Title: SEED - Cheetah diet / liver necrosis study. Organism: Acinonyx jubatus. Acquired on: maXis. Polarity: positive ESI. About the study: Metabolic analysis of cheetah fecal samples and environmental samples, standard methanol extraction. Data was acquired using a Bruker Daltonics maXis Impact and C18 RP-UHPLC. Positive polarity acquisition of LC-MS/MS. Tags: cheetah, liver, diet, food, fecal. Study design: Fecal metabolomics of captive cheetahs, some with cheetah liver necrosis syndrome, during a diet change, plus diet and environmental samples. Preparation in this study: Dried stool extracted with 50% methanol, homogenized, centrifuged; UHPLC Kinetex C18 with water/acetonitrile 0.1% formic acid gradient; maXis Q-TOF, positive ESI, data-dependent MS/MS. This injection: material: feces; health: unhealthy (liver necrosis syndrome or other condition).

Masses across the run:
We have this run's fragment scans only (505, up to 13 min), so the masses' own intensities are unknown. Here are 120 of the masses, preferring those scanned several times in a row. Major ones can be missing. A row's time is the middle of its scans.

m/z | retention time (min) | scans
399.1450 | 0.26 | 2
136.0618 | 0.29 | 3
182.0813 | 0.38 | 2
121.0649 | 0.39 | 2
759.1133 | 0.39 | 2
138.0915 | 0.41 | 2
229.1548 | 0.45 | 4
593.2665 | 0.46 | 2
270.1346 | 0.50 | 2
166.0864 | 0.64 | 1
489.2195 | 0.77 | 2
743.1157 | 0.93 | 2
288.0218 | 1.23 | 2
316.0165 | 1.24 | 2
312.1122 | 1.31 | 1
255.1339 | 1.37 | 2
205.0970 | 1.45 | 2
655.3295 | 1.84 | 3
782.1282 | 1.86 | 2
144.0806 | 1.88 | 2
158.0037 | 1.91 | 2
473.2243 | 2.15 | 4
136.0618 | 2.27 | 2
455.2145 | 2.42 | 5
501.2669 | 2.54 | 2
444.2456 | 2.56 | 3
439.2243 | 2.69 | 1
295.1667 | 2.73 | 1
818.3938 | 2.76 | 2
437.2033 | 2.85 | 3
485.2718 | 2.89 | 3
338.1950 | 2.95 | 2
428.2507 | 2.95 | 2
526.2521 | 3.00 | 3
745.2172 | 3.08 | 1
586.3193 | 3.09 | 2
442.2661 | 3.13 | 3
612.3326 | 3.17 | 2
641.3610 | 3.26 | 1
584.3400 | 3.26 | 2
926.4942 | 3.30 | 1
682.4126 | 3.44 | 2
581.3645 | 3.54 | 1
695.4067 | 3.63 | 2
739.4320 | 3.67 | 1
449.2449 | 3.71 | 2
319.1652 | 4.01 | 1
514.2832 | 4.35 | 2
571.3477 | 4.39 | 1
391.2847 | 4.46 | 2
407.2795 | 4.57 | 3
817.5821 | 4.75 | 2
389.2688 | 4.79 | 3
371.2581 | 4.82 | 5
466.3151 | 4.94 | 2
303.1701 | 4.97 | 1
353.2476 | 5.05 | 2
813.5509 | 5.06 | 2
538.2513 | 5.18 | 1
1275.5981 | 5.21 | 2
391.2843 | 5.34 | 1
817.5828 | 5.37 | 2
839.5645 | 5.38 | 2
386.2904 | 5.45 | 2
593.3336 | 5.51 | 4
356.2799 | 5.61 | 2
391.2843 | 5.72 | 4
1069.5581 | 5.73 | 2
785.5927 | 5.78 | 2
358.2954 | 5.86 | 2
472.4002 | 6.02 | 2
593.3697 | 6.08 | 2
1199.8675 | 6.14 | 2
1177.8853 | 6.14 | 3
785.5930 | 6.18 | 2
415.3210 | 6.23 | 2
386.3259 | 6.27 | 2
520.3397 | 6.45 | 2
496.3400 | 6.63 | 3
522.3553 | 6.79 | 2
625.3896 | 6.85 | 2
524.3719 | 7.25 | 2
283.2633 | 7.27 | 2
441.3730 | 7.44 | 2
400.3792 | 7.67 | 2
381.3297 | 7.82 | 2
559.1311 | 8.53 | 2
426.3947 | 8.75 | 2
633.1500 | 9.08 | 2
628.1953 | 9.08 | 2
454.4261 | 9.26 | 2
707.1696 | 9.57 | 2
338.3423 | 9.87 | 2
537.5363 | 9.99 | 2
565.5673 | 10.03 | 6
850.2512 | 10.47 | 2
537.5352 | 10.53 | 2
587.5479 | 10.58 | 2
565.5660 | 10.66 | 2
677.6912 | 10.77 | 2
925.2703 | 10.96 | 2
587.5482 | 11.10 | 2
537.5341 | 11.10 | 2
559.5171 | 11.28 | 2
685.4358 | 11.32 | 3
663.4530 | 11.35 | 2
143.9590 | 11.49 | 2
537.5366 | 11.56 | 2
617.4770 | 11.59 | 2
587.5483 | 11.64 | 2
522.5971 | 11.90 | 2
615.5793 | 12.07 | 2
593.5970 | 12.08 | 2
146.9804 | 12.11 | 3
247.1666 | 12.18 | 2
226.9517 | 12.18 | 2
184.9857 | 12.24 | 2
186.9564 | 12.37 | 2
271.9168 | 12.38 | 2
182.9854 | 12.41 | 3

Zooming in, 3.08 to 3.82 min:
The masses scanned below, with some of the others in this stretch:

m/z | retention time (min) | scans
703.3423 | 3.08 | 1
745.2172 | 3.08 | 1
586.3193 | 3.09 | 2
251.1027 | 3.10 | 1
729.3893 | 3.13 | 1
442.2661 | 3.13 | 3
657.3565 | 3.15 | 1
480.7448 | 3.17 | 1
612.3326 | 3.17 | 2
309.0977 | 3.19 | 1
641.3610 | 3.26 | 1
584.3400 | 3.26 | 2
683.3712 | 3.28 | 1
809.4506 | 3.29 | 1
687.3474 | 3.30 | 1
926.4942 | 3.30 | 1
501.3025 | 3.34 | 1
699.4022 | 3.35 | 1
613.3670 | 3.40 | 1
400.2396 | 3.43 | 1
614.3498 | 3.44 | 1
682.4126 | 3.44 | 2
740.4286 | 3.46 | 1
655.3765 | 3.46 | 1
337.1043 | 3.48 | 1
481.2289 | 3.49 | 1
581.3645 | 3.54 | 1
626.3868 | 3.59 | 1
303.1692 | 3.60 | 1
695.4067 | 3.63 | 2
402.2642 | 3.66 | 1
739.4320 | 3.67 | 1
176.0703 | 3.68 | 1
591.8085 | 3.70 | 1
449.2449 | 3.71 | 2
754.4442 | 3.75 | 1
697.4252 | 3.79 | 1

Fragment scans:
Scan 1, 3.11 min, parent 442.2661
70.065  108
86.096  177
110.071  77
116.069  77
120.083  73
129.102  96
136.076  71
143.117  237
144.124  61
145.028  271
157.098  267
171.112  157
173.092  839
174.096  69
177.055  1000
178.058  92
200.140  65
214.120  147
C20H36N5O6+; most likely C20H35N5O6 as [M+H]+. No structure assigned. This scan alone may not settle the call. Estimated probability 0.75.
Peaks:
  70.065 C4H8N+
  86.096 C5H12N+
  110.071 C5H8N3+
  129.102 C6H13N2O+
  136.076 C8H10NO+
  143.117 C7H15N2O+
  144.124 C5H14N5+
  145.028 C9H5O2+
  157.098 C7H13N2O2+
  171.112 C8H15N2O2+
  173.092 C7H13N2O3+
  177.055 C10H9O3+
  200.140 C9H18N3O2+

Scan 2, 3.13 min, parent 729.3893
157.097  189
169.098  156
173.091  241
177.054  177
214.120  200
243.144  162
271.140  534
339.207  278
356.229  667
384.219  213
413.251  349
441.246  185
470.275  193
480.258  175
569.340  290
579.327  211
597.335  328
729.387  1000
By mass alone: 169.098 C8H13N2O2+.

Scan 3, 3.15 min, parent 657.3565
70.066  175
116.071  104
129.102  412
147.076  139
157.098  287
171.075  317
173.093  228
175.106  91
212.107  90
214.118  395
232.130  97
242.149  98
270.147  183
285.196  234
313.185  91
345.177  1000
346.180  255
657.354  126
Tentative composition C28H49N8O10+. Estimated probability 0.66.
Peaks:
  70.066 C4H8N+
  116.071 C5H10NO2+
  129.102 C6H13N2O+
  157.098 C7H13N2O2+
  171.075 C5H9N5O2+•
  173.093 C7H13N2O3+
  212.107 C14H14NO+
  214.118 C9H16N3O3+
  232.130 C10H14N7+
  285.196 C18H25N2O+
  657.354 C28H49N8O10+ (precursor)

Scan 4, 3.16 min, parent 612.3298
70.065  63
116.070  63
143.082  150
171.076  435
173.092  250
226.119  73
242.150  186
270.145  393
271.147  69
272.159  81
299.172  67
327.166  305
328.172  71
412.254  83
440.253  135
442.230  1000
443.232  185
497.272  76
By mass alone: 173.092 C7H13N2O3+, 171.076 C7H11N2O3+, 143.082 C6H11N2O2+, 70.065 C4H8N+.

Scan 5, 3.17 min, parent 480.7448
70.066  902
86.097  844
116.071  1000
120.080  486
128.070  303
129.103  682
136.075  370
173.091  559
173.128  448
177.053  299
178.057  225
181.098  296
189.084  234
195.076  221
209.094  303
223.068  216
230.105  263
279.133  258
By mass alone: 129.103 C6H13N2O+, 120.080 C8H10N+, 116.071 C5H10NO2+, 86.097 C5H12N+. Commonly read as 120.080 (phenylalanine immonium), 86.097 (leucine or isoleucine immonium), though other structures fit.

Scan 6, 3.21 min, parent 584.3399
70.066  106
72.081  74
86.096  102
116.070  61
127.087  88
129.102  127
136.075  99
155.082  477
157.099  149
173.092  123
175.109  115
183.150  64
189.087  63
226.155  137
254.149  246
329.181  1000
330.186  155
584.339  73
C26H46N7O8+; most likely C26H45N7O8 as [M+H]+. No structure assigned. Estimated probability 0.87. Class: Polypeptides.
Ranked candidates for C26H45N7O8 [M+H]+:
  CC(C)C(NC(=O)CNC(=O)C1CCCN1C(=O)C(NC(=O)C(NC(=O)CN)C(C)C)C(C)C)C(=O)NCC(=O)O (in silico), p=0.15
  not listed, p=0.85
Peaks:
  72.081 C4H10N+
  86.096 C5H12N+
  116.070 C5H10NO2+
  127.087 C6H11N2O+
  129.102 C6H13N2O+
  136.075 C8H10NO+
  155.082 C7H11N2O2+
  173.092 C7H13N2O3+
  175.109 C7H15N2O3+
  183.150 C10H19N2O+
  189.087 C7H13N2O4+
  226.155 C11H20N3O2+
  254.149 C12H20N3O3+
  329.181 C14H25N4O5+
  584.339 C26H46N7O8+ (precursor)

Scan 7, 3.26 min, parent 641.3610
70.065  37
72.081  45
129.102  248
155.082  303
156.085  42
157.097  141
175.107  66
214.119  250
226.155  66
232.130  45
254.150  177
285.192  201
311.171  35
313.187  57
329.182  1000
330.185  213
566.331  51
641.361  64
Tentatively CC(C)C(NC(=O)CN)C(=O)NCC(=O)NC(C(=O)N1CCCC1C(=O)NCC(=O)NC(C(=O)NCC(=O)O)C(C)C)C(C)C or a related isomer (C28H48N8O9, [M+H]+). Estimated probability 0.60.
Peaks:
  72.081 C4H10N+
  129.102 C6H13N2O+
  155.082 C7H11N2O2+
  157.097 C7H13N2O2+
  175.107 C7H15N2O3+
  214.119 C9H16N3O3+
  226.155 C11H20N3O2+
  254.150 C12H20N3O3+
  285.192 C13H25N4O3+
  566.331 C26H44N7O7+ (C2H5NO2 lost)
  641.361 C28H49N8O9+ (precursor)

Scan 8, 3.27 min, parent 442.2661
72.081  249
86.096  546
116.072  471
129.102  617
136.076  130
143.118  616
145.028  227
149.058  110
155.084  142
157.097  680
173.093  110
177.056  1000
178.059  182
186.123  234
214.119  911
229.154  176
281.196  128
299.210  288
C20H36N5O6+; most likely C20H35N5O6 as [M+H]+. No structure assigned. Estimated probability 0.97. Class: Polypeptides.
Peaks:
  72.081 C4H10N+
  86.096 C5H12N+
  116.072 C5H10NO2+
  129.102 C6H13N2O+
  136.076 C8H10NO+
  143.118 C7H15N2O+
  145.028 C9H5O2+
  149.058 C7H7N3O+•
  157.097 C7H13N2O2+
  173.093 C7H13N2O3+
  177.056 C10H9O3+
  186.123 C8H16N3O2+
  214.119 C9H16N3O3+
  229.154 C11H21N2O3+
  281.196 C13H29O6+ (C7H7N5 lost)

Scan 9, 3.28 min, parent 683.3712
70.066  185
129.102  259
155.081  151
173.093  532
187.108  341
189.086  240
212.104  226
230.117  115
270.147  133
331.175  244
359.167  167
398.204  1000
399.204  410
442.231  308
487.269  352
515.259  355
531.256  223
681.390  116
By mass alone: 173.093 C7H13N2O3+.

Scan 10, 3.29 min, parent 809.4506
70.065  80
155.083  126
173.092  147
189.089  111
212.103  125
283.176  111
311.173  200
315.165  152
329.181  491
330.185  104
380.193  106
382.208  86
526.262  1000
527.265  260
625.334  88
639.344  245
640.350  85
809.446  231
By mass alone: 173.092 C7H13N2O3+, 70.065 C4H8N+.

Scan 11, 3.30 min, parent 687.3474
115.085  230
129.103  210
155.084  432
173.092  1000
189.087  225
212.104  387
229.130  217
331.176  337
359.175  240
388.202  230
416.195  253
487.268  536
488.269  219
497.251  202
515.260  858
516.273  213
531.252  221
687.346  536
By mass alone: 173.092 C7H13N2O3+.

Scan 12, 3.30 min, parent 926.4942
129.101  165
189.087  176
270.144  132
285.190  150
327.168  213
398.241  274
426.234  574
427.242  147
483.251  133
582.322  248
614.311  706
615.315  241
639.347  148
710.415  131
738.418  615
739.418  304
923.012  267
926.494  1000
No annotation.

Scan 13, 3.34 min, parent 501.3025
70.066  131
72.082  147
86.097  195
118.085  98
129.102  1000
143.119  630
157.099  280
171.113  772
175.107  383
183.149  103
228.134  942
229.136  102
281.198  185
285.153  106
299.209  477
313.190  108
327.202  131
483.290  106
C22H41N6O7+; most likely C22H40N6O7 as [M+H]+. No structure assigned. Estimated probability 0.93.
Peaks:
  70.066 C4H8N+
  72.082 C4H10N+
  86.097 C5H12N+
  129.102 C6H13N2O+
  143.119 C7H15N2O+
  171.113 C8H15N2O2+
  183.149 C10H19N2O+
  228.134 C10H18N3O3+
  281.198 C14H25N4O2+
  299.209 C14H27N4O3+
  313.190 C19H25N2O2+
  327.202 C15H27N4O4+ (C7H14N2O3 lost)

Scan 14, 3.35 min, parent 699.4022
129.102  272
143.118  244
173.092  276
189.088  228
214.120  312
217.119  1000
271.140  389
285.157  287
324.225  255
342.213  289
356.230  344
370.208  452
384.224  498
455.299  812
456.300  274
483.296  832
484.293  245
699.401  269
By mass alone: 173.092 C7H13N2O3+, 143.118 C7H15N2O+, 129.102 C6H13N2O+.

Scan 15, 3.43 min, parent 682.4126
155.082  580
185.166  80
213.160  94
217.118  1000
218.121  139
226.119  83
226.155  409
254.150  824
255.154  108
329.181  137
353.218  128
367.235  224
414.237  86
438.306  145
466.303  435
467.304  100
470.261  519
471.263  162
Tentative composition C32H56N7O9+. Estimated probability 0.58.
Peaks:
  155.082 C7H11N2O2+
  213.160 C11H21N2O2+
  217.118 C9H17N2O4+
  226.119 C10H16N3O3+
  226.155 C11H20N3O2+
  254.150 C12H20N3O3+
  329.181 C13H29O9+
  470.261 C21H36N5O7+

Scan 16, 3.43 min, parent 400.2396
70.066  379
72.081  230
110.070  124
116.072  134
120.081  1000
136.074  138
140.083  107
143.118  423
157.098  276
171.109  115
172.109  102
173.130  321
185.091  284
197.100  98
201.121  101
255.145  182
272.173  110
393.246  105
By mass alone: 157.098 C7H13N2O2+, 120.081 C8H10N+, 72.081 C4H10N+. Commonly read as 120.081 (phenylalanine immonium), though other structures fit.

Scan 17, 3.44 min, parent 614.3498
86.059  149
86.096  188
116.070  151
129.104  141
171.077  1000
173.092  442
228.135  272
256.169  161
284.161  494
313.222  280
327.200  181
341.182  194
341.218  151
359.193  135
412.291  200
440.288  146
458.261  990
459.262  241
By mass alone: 173.092 C7H13N2O3+, 171.077 C7H11N2O3+, 116.070 C5H10NO2+, 86.096 C5H12N+, 86.059 C4H8NO+. Commonly read as 86.096 (leucine or isoleucine immonium), though other structures fit.

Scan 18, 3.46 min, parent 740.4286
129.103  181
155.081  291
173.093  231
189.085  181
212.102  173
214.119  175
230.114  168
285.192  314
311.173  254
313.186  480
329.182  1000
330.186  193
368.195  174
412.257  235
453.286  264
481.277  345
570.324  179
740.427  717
By mass alone: 155.081 C7H11N2O2+, 129.103 C6H13N2O+.

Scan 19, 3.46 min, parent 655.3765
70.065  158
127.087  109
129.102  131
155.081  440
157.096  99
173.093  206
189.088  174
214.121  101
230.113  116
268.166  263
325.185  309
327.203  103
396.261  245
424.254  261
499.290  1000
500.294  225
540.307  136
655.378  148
By mass alone: 127.087 C6H11N2O+, 70.065 C4H8N+. Commonly read as 70.065 (proline immonium), though other structures fit.

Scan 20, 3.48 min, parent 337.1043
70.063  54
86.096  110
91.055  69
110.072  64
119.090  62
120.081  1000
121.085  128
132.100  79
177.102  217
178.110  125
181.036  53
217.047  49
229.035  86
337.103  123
By mass alone: 120.081 C8H10N+, 91.055 C7H7+, 86.096 C5H12N+. Commonly read as 120.081 (phenylalanine immonium), though other structures fit.

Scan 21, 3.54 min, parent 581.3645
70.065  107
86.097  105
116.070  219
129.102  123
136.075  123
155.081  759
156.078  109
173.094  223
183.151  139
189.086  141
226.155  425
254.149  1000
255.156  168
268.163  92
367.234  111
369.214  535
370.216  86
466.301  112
C28H49N6O7+; most likely C28H48N6O7 as [M+H]+. No structure assigned. Estimated probability 0.96. Class: Polypeptides.
Peaks:
  70.065 C4H8N+
  86.097 C5H12N+
  116.070 C5H10NO2+
  129.102 C6H13N2O+
  136.075 C8H10NO+
  155.081 C7H11N2O2+
  226.155 C11H20N3O2+
  254.149 C10H18N6O2+•
  367.234 C18H31N4O4+
  369.214 C17H29N4O5+
  466.301 C23H40N5O5+ (C5H9NO2 lost)

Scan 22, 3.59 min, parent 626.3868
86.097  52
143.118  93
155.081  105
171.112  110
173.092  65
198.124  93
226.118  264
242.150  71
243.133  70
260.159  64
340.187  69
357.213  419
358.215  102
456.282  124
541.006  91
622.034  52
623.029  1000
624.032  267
By mass alone: 173.092 C7H13N2O3+, 143.118 C7H15N2O+, 86.097 C5H12N+.

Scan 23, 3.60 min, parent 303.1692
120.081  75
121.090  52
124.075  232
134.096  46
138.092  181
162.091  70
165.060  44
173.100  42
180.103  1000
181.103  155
Tentative composition C17H23N2O3+. Estimated probability 0.53.
Peaks:
  120.081 C8H10N+ (C9H13NO3 lost)
  124.075 C7H10NO+ (C10H13NO2 lost)
  134.096 C9H12N+ (C8H11NO3 lost)
  138.092 C8H12NO+ (C9H11NO2 lost)
  162.091 C10H12NO+ (C7H11NO2 lost)
  180.103 C10H14NO2+ (C7H9NO lost)

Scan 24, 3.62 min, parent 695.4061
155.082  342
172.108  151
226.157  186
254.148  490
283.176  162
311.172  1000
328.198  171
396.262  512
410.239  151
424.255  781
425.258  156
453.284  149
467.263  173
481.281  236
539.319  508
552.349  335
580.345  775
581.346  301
Tentative composition C32H55N8O9+. Estimated probability 0.51.
Peaks:
  155.082 C7H11N2O2+
  172.108 C7H14N3O2+
  396.262 C19H34N5O4+
  481.281 C26H41O8+
  539.319 C25H43N6O7+ (C7H12N2O2 lost)
  552.349 C26H46N7O6+ (C6H9NO3 lost)
  580.345 C27H46N7O7+ (C5H9NO2 lost)

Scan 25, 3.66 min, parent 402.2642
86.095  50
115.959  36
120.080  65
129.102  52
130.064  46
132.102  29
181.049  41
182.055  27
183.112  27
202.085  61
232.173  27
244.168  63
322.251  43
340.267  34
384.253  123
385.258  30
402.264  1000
Tentative composition C24H36NO4+. Estimated probability 0.56.
Ranked candidates for C24H35NO4 [M+H]+:
  Aspochalasin M, CC1=CC2C=C(C)C(C)C3C(CC(C)C)NC(=O)C23C(=O)CCC(O)C(=O)CC1, p=0.13
  Aspochalasin J, CC1=CC2C=C(C)C(C)C3C(CC(C)C)NC(=O)C23OC(=O)C=CC(O)CCC1, p=0.09
  Aspochalasin D, CC1=CC2C=C(C)C(C)C3C(CC(C)C)N=C(O)C23C(=O)C=CC(O)C(O)CC1, p=0.07
  not listed, p=0.71
Peaks:
  120.080 C8H10N+
  130.064 C9H8N+
  132.102 C6H14NO2+
  181.049 C9H9O4+
  322.251 C20H34O3+•
  384.253 C24H34NO3+ (H2O lost)
  402.264 C24H36NO4+ (precursor)

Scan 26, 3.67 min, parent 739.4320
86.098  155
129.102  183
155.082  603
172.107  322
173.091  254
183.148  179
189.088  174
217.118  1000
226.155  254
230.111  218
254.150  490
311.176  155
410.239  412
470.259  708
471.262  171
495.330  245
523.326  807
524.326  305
By mass alone: 155.082 C7H11N2O2+.

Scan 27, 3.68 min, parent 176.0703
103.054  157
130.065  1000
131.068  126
[M+H]+ of C10H9NO2, probably Indole-3-acetic acid, O=C(O)Cc1c[nH]c2ccccc12. Estimated probability 0.71.
Ranked candidates for C10H9NO2 [M+H]+:
  Indole-3-acetic acid, O=C(O)Cc1c[nH]c2ccccc12, p=0.71
  not listed, p=0.29
Peaks:
  103.054 C8H7+ (C2H3NO2 lost)
  130.065 C9H8N+ indolylmethyl (quinolinium)

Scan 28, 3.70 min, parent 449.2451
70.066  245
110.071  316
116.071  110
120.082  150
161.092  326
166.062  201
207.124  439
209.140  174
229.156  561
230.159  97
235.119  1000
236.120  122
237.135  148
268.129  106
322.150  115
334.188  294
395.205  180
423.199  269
Reads as magnesium adduct ion (MgC17H37N4O8+). Estimated probability 0.81.

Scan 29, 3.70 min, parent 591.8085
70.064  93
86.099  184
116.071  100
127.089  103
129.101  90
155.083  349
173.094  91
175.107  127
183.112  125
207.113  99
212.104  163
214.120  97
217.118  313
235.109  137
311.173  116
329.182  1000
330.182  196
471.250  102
By mass alone: 116.071 C5H10NO2+.

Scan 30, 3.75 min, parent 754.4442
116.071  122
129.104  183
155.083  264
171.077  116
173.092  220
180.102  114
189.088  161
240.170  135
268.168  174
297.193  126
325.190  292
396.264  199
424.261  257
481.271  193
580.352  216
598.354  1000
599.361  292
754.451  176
By mass alone: 173.092 C7H13N2O3+, 171.077 C7H11N2O3+, 116.071 C5H10NO2+.

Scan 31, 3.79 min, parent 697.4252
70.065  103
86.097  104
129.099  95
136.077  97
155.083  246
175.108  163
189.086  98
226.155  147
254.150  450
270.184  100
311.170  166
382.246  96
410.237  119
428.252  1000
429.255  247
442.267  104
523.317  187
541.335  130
Tentative composition C32H57N8O9+. Estimated probability 0.65.
Peaks:
  70.065 C4H8N+
  86.097 C5H12N+
  175.108 C7H15N2O3+
  226.155 C11H20N3O2+
  254.150 C12H20N3O3+
  311.170 C13H27O8+
  382.246 C18H32N5O4+
  442.267 C20H36N5O6+
  541.335 C25H45N6O7+ (C7H12N2O2 lost)

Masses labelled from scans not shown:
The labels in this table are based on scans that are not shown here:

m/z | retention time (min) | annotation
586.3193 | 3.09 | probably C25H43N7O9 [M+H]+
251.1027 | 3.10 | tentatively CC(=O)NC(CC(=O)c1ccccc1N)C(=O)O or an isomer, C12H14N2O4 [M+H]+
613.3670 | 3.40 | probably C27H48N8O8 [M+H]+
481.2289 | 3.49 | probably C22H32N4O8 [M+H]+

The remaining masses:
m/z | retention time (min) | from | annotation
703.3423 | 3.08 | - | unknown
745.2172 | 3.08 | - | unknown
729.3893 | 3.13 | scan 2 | unknown
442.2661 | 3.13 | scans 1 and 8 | probably C20H35N5O6 [M+H]+
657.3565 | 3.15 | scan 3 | tentatively C28H49N8O10+
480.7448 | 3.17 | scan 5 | unknown
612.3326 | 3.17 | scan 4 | unknown
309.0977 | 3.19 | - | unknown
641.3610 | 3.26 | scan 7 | tentatively CC(C)C(NC(=O)CN)C(=O)NCC(=O)NC(C(=O)N1CCCC1C(=O)NCC(=O)NC(C(=O)NCC(=O)O)C(C)C)C(C)C or an isomer, C28H48N8O9 [M+H]+
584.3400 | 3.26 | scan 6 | probably C26H45N7O8 [M+H]+
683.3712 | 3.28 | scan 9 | unknown
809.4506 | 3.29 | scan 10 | unknown
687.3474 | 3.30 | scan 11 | unknown
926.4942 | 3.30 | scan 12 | unknown
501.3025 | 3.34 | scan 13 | probably C22H40N6O7 [M+H]+
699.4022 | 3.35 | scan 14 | unknown
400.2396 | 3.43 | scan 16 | unknown
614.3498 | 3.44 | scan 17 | unknown
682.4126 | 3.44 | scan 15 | tentatively C32H56N7O9+
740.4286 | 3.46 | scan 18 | unknown
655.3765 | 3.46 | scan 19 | unknown
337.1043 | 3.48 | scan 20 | unknown
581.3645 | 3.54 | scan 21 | probably C28H48N6O7 [M+H]+
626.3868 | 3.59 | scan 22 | unknown
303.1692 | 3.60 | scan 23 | tentatively C17H23N2O3+
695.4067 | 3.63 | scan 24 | tentatively C32H55N8O9+
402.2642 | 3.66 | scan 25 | tentatively C24H36NO4+
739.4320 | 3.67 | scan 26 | unknown
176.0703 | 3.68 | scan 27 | likely Indole-3-acetic acid, C10H9NO2 [M+H]+
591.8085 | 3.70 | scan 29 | unknown
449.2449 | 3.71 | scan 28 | probably a magnesium adduct ion
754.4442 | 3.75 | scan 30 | unknown
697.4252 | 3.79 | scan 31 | tentatively C32H57N8O9+